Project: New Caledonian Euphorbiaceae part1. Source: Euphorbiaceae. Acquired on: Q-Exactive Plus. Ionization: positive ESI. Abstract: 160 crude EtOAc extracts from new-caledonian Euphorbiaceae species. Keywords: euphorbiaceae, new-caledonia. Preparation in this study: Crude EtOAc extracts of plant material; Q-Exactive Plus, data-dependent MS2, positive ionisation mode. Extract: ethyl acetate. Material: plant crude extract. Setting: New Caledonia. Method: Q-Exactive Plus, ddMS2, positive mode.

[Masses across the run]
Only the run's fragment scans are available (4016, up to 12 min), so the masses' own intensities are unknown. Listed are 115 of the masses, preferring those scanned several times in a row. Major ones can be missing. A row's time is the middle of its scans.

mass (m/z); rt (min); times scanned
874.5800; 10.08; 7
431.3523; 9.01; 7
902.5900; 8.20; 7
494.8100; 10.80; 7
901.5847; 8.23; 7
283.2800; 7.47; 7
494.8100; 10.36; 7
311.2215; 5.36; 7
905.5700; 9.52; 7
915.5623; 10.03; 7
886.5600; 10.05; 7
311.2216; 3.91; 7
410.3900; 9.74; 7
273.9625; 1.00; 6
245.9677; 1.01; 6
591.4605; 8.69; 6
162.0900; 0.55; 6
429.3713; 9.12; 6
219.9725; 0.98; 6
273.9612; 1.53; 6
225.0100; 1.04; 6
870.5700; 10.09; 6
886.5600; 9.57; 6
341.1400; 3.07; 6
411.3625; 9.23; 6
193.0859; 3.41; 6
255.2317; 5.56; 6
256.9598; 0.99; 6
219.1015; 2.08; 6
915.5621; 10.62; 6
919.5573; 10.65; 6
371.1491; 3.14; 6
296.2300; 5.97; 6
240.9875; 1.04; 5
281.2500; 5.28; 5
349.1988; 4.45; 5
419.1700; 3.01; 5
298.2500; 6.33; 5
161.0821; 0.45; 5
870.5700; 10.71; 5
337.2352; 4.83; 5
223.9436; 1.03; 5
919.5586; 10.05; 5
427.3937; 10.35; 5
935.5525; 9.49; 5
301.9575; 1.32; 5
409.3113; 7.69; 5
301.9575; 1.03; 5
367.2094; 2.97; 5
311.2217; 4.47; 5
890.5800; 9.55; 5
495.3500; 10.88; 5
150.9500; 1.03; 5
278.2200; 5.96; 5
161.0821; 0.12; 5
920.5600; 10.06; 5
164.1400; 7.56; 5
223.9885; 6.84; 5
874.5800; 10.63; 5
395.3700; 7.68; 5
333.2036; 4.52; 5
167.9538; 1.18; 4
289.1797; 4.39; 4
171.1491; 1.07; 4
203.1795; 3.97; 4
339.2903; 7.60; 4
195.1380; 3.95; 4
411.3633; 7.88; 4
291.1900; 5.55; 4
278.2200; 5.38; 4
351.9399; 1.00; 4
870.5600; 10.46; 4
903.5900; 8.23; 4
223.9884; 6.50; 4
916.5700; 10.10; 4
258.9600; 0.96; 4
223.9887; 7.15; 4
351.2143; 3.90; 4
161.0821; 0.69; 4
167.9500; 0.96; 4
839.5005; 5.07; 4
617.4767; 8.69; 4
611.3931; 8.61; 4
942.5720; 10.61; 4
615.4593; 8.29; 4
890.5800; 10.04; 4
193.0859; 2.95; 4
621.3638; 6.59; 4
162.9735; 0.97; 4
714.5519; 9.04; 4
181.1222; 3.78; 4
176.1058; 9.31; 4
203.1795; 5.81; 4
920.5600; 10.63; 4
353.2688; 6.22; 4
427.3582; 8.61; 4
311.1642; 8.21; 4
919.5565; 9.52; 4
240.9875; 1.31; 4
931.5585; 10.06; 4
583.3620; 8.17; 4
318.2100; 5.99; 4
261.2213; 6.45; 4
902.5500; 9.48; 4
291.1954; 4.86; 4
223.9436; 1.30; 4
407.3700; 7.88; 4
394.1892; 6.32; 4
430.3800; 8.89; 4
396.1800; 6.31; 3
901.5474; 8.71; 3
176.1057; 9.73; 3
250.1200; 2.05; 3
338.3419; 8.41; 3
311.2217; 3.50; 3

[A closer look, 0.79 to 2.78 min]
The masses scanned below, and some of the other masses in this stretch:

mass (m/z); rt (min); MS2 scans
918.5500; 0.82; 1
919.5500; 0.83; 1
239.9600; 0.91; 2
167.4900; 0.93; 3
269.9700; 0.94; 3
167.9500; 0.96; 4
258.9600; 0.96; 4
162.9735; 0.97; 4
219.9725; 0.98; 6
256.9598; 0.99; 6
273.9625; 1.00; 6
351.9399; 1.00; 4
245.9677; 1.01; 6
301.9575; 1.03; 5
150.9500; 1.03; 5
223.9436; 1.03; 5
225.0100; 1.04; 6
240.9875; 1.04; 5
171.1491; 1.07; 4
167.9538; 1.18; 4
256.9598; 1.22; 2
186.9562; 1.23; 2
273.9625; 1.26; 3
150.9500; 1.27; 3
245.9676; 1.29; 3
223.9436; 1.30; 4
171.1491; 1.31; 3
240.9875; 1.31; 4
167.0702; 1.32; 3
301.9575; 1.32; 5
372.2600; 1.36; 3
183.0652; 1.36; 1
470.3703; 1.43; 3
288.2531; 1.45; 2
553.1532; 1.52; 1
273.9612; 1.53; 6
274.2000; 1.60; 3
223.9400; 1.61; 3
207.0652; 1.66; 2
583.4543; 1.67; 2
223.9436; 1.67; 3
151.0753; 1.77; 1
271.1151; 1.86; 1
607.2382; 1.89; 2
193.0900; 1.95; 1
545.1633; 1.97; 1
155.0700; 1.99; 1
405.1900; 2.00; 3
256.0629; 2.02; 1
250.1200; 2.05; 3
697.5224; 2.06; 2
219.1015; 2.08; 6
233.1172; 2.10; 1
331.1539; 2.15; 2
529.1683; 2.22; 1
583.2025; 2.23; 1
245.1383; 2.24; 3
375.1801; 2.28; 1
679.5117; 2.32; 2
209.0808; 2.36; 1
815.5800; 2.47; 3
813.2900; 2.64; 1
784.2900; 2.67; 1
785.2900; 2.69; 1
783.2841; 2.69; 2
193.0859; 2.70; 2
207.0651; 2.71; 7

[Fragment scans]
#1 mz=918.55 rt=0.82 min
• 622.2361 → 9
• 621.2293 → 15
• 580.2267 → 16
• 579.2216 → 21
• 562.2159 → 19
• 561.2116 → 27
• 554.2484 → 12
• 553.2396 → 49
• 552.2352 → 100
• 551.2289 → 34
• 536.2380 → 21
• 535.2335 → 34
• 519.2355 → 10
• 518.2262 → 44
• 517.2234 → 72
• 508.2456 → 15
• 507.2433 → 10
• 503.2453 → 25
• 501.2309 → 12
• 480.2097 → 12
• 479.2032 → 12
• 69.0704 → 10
Tentative composition C55H73N4O8+. Confidence 0.73. Likely class: Tetrapyrroles and derivatives. What was isolated is the M+1 isotope of that ion.

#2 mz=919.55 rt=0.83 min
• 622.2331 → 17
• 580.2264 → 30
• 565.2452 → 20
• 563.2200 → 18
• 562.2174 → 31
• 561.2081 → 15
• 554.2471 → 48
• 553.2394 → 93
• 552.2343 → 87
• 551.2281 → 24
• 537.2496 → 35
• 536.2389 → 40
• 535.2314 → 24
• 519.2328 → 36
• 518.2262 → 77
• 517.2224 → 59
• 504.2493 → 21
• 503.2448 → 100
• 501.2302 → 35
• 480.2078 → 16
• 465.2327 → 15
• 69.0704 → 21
Tentative composition C55H73N4O8+. What was isolated is the M+2 isotope of that ion. Confidence 0.70.

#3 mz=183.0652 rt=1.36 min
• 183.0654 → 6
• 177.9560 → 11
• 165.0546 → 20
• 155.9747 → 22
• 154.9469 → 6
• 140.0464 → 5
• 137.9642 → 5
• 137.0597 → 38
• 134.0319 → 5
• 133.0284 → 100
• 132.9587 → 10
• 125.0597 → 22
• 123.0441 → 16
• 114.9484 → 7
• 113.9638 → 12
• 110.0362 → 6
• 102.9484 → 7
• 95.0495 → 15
Low-mass fragments fit 95.0495 C6H7O+.

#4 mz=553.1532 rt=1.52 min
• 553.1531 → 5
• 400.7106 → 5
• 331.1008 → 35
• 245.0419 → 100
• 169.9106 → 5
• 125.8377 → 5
Not annotated.

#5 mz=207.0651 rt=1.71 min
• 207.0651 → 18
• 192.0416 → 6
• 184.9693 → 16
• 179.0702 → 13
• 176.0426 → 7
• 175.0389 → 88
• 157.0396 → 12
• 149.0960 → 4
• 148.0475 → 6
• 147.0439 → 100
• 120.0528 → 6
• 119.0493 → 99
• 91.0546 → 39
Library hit: Sinapic acid; C11H12O5; [M+H-H2O]+; COc1cc(C=CC(=O)O)cc(OC)c1O. A positional isomer or stereoisomer could give the same spectrum.
Peaks:
  207.0651: C11H11O4+ precursor
  179.0702: C10H11O3+ (CO lost)
  175.0389: C10H7O3+ (CH4O lost)
  147.0439: C9H7O2+ coumaroyl acylium
  119.0493: C8H7O+ (C3H4O3 lost)
  91.0546: C7H7+ benzyl/tropylium

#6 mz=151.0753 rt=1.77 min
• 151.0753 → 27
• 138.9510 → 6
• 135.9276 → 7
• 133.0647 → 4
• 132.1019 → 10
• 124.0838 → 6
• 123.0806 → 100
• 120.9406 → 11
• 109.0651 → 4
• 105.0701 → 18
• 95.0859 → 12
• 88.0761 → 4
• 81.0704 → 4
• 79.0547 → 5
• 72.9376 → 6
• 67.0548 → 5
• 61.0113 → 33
Low-mass fragments fit 123.0806 C8H11O+, 105.0701 C8H9+, 95.0859 C7H11+, 79.0547 C6H7+.

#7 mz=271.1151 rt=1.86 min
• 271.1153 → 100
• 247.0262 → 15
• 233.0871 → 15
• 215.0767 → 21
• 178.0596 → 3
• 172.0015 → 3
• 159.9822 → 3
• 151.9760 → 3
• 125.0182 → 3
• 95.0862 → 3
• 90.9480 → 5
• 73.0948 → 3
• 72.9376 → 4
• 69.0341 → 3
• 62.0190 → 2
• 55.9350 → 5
Low-mass fragments fit 95.0862 C7H11+, 69.0341 C4H5O+.

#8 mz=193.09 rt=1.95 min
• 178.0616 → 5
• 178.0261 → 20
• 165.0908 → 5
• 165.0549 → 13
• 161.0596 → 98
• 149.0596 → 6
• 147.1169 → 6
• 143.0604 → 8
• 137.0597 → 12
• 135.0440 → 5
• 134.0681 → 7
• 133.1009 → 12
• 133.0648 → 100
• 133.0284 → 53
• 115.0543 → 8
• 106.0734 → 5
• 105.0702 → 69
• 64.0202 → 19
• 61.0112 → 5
Low-mass fragments fit 133.1009 C10H13+.

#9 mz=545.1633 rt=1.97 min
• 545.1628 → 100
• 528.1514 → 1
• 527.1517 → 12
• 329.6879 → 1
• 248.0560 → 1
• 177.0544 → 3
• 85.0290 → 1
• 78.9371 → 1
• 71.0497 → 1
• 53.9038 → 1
Low-mass fragments fit 85.0290 C4H5O2+, 71.0497 C4H7O+.

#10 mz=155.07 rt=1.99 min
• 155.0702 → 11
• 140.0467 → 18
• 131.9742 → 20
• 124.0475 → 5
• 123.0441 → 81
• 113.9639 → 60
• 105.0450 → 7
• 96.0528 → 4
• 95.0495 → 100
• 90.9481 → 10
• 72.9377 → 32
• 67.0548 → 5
Hydroxytyrosol, C8H10O3, [M+H]+, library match (level 2). SMILES OCCc1ccc(O)c(O)c1 A positional isomer or stereoisomer could give the same spectrum.
Peaks:
  155.0702: C8H11O3+ precursor
  140.0467: C7H8O3+•
  123.0441: C7H7O2+ (CH4O lost)
  95.0495: C6H7O+ (C2H4O2 lost)
  67.0548: C5H7+ (C3H4O3 lost)

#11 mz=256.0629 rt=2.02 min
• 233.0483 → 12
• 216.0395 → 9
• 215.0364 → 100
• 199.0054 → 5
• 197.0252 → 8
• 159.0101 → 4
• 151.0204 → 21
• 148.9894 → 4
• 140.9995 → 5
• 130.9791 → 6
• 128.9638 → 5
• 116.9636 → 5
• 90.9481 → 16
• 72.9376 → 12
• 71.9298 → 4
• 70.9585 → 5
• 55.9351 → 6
Likely iron adduct ion: FeC10H18NO3+. Confidence 0.79.

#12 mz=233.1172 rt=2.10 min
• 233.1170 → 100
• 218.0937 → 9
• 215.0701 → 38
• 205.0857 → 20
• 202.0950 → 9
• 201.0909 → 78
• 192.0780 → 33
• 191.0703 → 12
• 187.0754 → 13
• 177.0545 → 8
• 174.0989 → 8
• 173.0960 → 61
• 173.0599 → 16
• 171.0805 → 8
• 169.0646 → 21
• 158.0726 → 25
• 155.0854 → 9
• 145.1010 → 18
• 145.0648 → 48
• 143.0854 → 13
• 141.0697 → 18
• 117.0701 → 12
Low-mass fragments fit 155.0854 C12H11+, 145.1010 C11H13+, 143.0854 C11H11+, 141.0697 C11H9+, 117.0701 C9H9+.

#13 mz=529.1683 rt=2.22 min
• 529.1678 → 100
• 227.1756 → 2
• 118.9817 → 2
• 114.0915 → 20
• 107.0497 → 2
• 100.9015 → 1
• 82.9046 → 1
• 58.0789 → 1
Low-mass fragments fit 114.0915 C6H12NO+, 107.0497 C7H7O+.

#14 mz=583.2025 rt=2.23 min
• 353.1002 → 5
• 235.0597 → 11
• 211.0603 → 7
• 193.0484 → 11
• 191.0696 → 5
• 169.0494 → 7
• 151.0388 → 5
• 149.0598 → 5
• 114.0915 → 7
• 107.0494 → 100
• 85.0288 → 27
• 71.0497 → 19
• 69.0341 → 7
Level 3: C27H34O14 | [M+H]+ | naringin dihydrochalcone or isomer | CC1OC(OC2C(Oc3cc(O)c(C(=O)CCc4ccc(O)cc4)c(O)c3)OC(CO)C(O)C2O)C(O)C(O)C1O.
Peaks:
  235.0597: C12H11O5+
  211.0603: C10H11O5+
  169.0494: C8H9O4+
  151.0388: C8H7O3+
  149.0598: C9H9O2+
  107.0494: C7H7O+
  85.0288: C4H5O2+
  71.0497: C4H7O+
  69.0341: C4H5O+

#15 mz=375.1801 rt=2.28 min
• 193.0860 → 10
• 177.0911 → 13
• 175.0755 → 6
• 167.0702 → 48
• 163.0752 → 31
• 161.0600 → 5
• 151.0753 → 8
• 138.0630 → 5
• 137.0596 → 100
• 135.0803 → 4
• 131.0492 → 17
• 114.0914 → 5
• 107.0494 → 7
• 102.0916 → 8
Level 3: C21H26O6 | [M+H]+ | Hexahydrocurcumin or isomer | COc1cc(CCC(=O)CC(O)CCc2ccc(O)c(OC)c2)ccc1O.
Peaks:
  177.0911: C11H13O2+
  163.0752: C10H11O2+
  137.0596: C8H9O2+
  131.0492: C9H7O+

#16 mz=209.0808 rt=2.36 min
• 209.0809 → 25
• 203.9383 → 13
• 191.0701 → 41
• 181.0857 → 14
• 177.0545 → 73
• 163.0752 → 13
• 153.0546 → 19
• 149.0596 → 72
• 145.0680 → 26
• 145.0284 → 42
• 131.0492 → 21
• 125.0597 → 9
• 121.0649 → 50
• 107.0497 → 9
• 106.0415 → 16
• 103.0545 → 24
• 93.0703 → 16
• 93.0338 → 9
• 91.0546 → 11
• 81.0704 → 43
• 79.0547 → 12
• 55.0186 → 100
Level 3: C11H12O4 | [M+H]+ | Sinapaldehyde or isomer | COc1cc(C=CC=O)cc(OC)c1O.
Peaks:
  209.0809: C11H13O4+ precursor
  191.0701: C11H11O3+ (H2O lost)
  177.0545: C10H9O3+ (CH4O lost)
  153.0546: C8H9O3+ (C3H4O lost)
  149.0596: C9H9O2+ (C2H4O2 lost)
  145.0284: C9H5O2+
  131.0492: C9H7O+ (C2H6O3 lost)
  121.0649: C8H9O+ (C3H4O3 lost)
  107.0497: C7H7O+
  103.0545: C8H7+
  93.0703: C7H9+
  91.0546: C7H7+
  55.0186: C3H3O+

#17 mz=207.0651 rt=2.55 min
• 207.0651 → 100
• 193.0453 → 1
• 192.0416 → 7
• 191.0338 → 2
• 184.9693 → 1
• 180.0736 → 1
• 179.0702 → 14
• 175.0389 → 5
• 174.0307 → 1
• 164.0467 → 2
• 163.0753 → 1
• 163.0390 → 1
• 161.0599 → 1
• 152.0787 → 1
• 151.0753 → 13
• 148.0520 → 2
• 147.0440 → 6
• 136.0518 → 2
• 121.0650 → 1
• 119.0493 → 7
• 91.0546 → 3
Level 3: C11H10O4 | [M+H]+ | Scoparone or isomer | COc1cc2ccc(=O)oc2cc1OC.
Peaks:
  207.0651: C11H11O4+ precursor
  192.0416: C10H8O4+•
  191.0338: C10H7O4+ (CH4 lost)
  179.0702: C10H11O3+ (CO lost)
  163.0753: C10H11O2+ (CO2 lost)
  163.0390: C9H7O3+ (C2H4O lost)
  151.0753: C9H11O2+ (C2O2 lost)
  148.0520: C9H8O2+•
  136.0518: C8H8O2+•
  121.0650: C8H9O+ (C3H2O3 lost)

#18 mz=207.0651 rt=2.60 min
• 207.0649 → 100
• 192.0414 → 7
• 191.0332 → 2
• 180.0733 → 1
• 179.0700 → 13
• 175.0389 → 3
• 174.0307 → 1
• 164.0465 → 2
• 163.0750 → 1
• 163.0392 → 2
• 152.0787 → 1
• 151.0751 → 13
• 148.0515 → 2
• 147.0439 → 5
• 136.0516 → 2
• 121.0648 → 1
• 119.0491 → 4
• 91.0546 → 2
Level 3: C11H10O4 | [M+H]+ | Scoparone or isomer | COc1cc2ccc(=O)oc2cc1OC.
Peaks:
  207.0649: C11H11O4+ precursor
  192.0414: C10H8O4+•
  191.0332: C10H7O4+ (CH4 lost)
  179.0700: C10H11O3+ (CO lost)
  163.0750: C10H11O2+ (CO2 lost)
  163.0392: C9H7O3+ (C2H4O lost)
  151.0751: C9H11O2+ (C2O2 lost)
  148.0515: C9H8O2+•
  136.0516: C8H8O2+•
  121.0648: C8H9O+ (C3H2O3 lost)

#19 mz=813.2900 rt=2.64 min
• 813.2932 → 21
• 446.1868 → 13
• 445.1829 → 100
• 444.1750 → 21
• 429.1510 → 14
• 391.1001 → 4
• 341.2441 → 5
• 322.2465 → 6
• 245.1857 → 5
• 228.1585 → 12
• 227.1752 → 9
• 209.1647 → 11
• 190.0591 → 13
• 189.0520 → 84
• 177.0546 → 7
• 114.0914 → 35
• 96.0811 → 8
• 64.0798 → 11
Low-mass fragments fit 114.0914 C6H12NO+, 96.0811 C6H10N+.

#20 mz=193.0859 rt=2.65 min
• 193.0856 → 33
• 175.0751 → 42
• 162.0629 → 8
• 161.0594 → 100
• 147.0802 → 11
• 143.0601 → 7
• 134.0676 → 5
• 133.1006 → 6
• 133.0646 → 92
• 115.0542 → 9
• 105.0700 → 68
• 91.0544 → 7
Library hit: Sinapyl alcohol; C11H14O4; [M+H-H2O]+; COc1cc(C=CCO)cc(OC)c1O.
Peaks:
  193.0856: C11H13O3+ precursor
  161.0594: C10H9O2+ (CH4O lost)
  133.0646: C9H9O+ (C2H4O2 lost)
  115.0542: C9H7+ (C2H6O3 lost)
  105.0700: C8H9+ (C3H4O3 lost)
  91.0544: C7H7+ benzyl/tropylium

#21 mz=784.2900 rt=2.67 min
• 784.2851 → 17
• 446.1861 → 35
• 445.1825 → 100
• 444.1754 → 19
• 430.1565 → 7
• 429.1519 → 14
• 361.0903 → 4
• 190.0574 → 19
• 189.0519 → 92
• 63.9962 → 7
Tentative composition C38H48NaO16+. What was isolated is the M+1 isotope of that ion. Confidence 0.67.

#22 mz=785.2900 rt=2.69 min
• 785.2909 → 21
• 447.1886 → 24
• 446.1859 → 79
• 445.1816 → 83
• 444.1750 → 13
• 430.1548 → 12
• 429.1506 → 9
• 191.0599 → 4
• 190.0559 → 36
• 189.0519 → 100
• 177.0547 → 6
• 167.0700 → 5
Likely formula C38H48O16 ([M+Na]+, ion C38H48NaO16+). What was isolated is the M+2 isotope of that ion. Confidence 0.84.

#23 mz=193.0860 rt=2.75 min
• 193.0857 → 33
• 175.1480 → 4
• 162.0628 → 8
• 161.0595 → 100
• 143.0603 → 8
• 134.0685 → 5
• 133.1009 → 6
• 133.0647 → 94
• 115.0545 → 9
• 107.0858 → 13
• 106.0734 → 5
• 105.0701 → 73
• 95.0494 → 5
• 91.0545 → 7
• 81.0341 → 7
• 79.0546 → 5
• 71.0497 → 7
[M+H-H2O]+, C11H14O4, COc1cc(C=CCO)cc(OC)c1O, Sinapyl alcohol [level 2] Regioisomers cannot be ruled out by MS2.
Peaks:
  193.0857: C11H13O3+ precursor
  161.0595: C10H9O2+ (CH4O lost)
  133.0647: C9H9O+ (C2H4O2 lost)
  115.0545: C9H7+ (C2H6O3 lost)
  107.0858: C8H11+ (C3H2O3 lost)
  105.0701: C8H9+ (C3H4O3 lost)
  95.0494: C6H7O+ (C5H6O2 lost)
  91.0545: C7H7+ benzyl/tropylium
  79.0546: C6H7+

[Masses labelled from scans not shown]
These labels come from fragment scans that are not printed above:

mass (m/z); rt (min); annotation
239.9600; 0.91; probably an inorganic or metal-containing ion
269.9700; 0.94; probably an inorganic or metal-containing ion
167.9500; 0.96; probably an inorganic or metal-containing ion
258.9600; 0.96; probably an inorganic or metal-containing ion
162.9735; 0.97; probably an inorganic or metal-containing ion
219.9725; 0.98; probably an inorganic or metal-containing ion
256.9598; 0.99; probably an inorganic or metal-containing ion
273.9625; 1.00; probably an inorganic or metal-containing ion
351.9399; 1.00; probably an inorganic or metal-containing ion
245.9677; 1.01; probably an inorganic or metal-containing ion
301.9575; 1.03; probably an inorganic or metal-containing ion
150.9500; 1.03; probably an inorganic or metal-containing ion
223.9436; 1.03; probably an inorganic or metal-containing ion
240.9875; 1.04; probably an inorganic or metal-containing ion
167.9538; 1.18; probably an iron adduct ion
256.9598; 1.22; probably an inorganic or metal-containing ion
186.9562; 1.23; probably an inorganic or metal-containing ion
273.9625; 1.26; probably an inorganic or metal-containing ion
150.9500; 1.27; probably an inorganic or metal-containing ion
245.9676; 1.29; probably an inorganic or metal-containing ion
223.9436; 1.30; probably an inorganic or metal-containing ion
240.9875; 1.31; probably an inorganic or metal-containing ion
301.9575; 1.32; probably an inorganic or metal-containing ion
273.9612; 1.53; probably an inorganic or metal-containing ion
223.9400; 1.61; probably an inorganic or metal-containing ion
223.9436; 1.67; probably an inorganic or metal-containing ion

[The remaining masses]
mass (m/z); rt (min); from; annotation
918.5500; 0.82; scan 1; perhaps an isotope peak of C55H73N4O8+
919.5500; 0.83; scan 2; perhaps an isotope peak of C55H73N4O8+
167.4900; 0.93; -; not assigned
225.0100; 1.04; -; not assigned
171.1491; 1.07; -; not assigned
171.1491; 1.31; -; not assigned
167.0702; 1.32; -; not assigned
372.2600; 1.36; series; likely a PEG-type polymer or detergent, in a series 44.026 Da apart in neutral mass
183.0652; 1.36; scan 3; not assigned
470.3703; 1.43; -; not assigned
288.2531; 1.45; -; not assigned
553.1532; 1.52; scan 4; not assigned
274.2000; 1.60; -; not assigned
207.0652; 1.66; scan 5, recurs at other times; putatively Sinapic acid, C11H12O5 [M+H-H2O]+ (perhaps background, or a peak's tail)
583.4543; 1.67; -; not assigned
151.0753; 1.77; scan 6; not assigned
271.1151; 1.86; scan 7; not assigned
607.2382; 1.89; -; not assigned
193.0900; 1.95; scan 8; not assigned
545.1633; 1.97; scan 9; not assigned
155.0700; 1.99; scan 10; putatively Hydroxytyrosol, C8H10O3 [M+H]+
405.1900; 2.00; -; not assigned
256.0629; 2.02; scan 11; probably an iron adduct ion
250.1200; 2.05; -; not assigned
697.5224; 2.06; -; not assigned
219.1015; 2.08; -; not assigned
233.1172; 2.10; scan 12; not assigned
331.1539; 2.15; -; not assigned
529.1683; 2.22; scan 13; not assigned
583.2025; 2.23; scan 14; tentatively naringin dihydrochalcone or an isomer, C27H34O14 [M+H]+
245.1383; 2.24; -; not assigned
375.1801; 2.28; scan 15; tentatively Hexahydrocurcumin or an isomer, C21H26O6 [M+H]+
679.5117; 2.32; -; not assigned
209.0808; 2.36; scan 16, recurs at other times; tentatively Sinapaldehyde or an isomer, C11H12O4 [M+H]+ (perhaps background, or a peak's tail)
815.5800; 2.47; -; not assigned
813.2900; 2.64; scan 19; not assigned
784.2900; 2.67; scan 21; perhaps an isotope peak of C38H48NaO16+
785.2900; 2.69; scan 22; perhaps an isotope peak of C38H48NaO16+
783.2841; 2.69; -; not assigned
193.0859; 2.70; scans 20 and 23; putatively Sinapyl alcohol, C11H14O4 [M+H-H2O]+
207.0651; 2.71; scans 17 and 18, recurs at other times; tentatively Scoparone or an isomer, C11H10O4 [M+H]+ (perhaps background, or a peak's tail)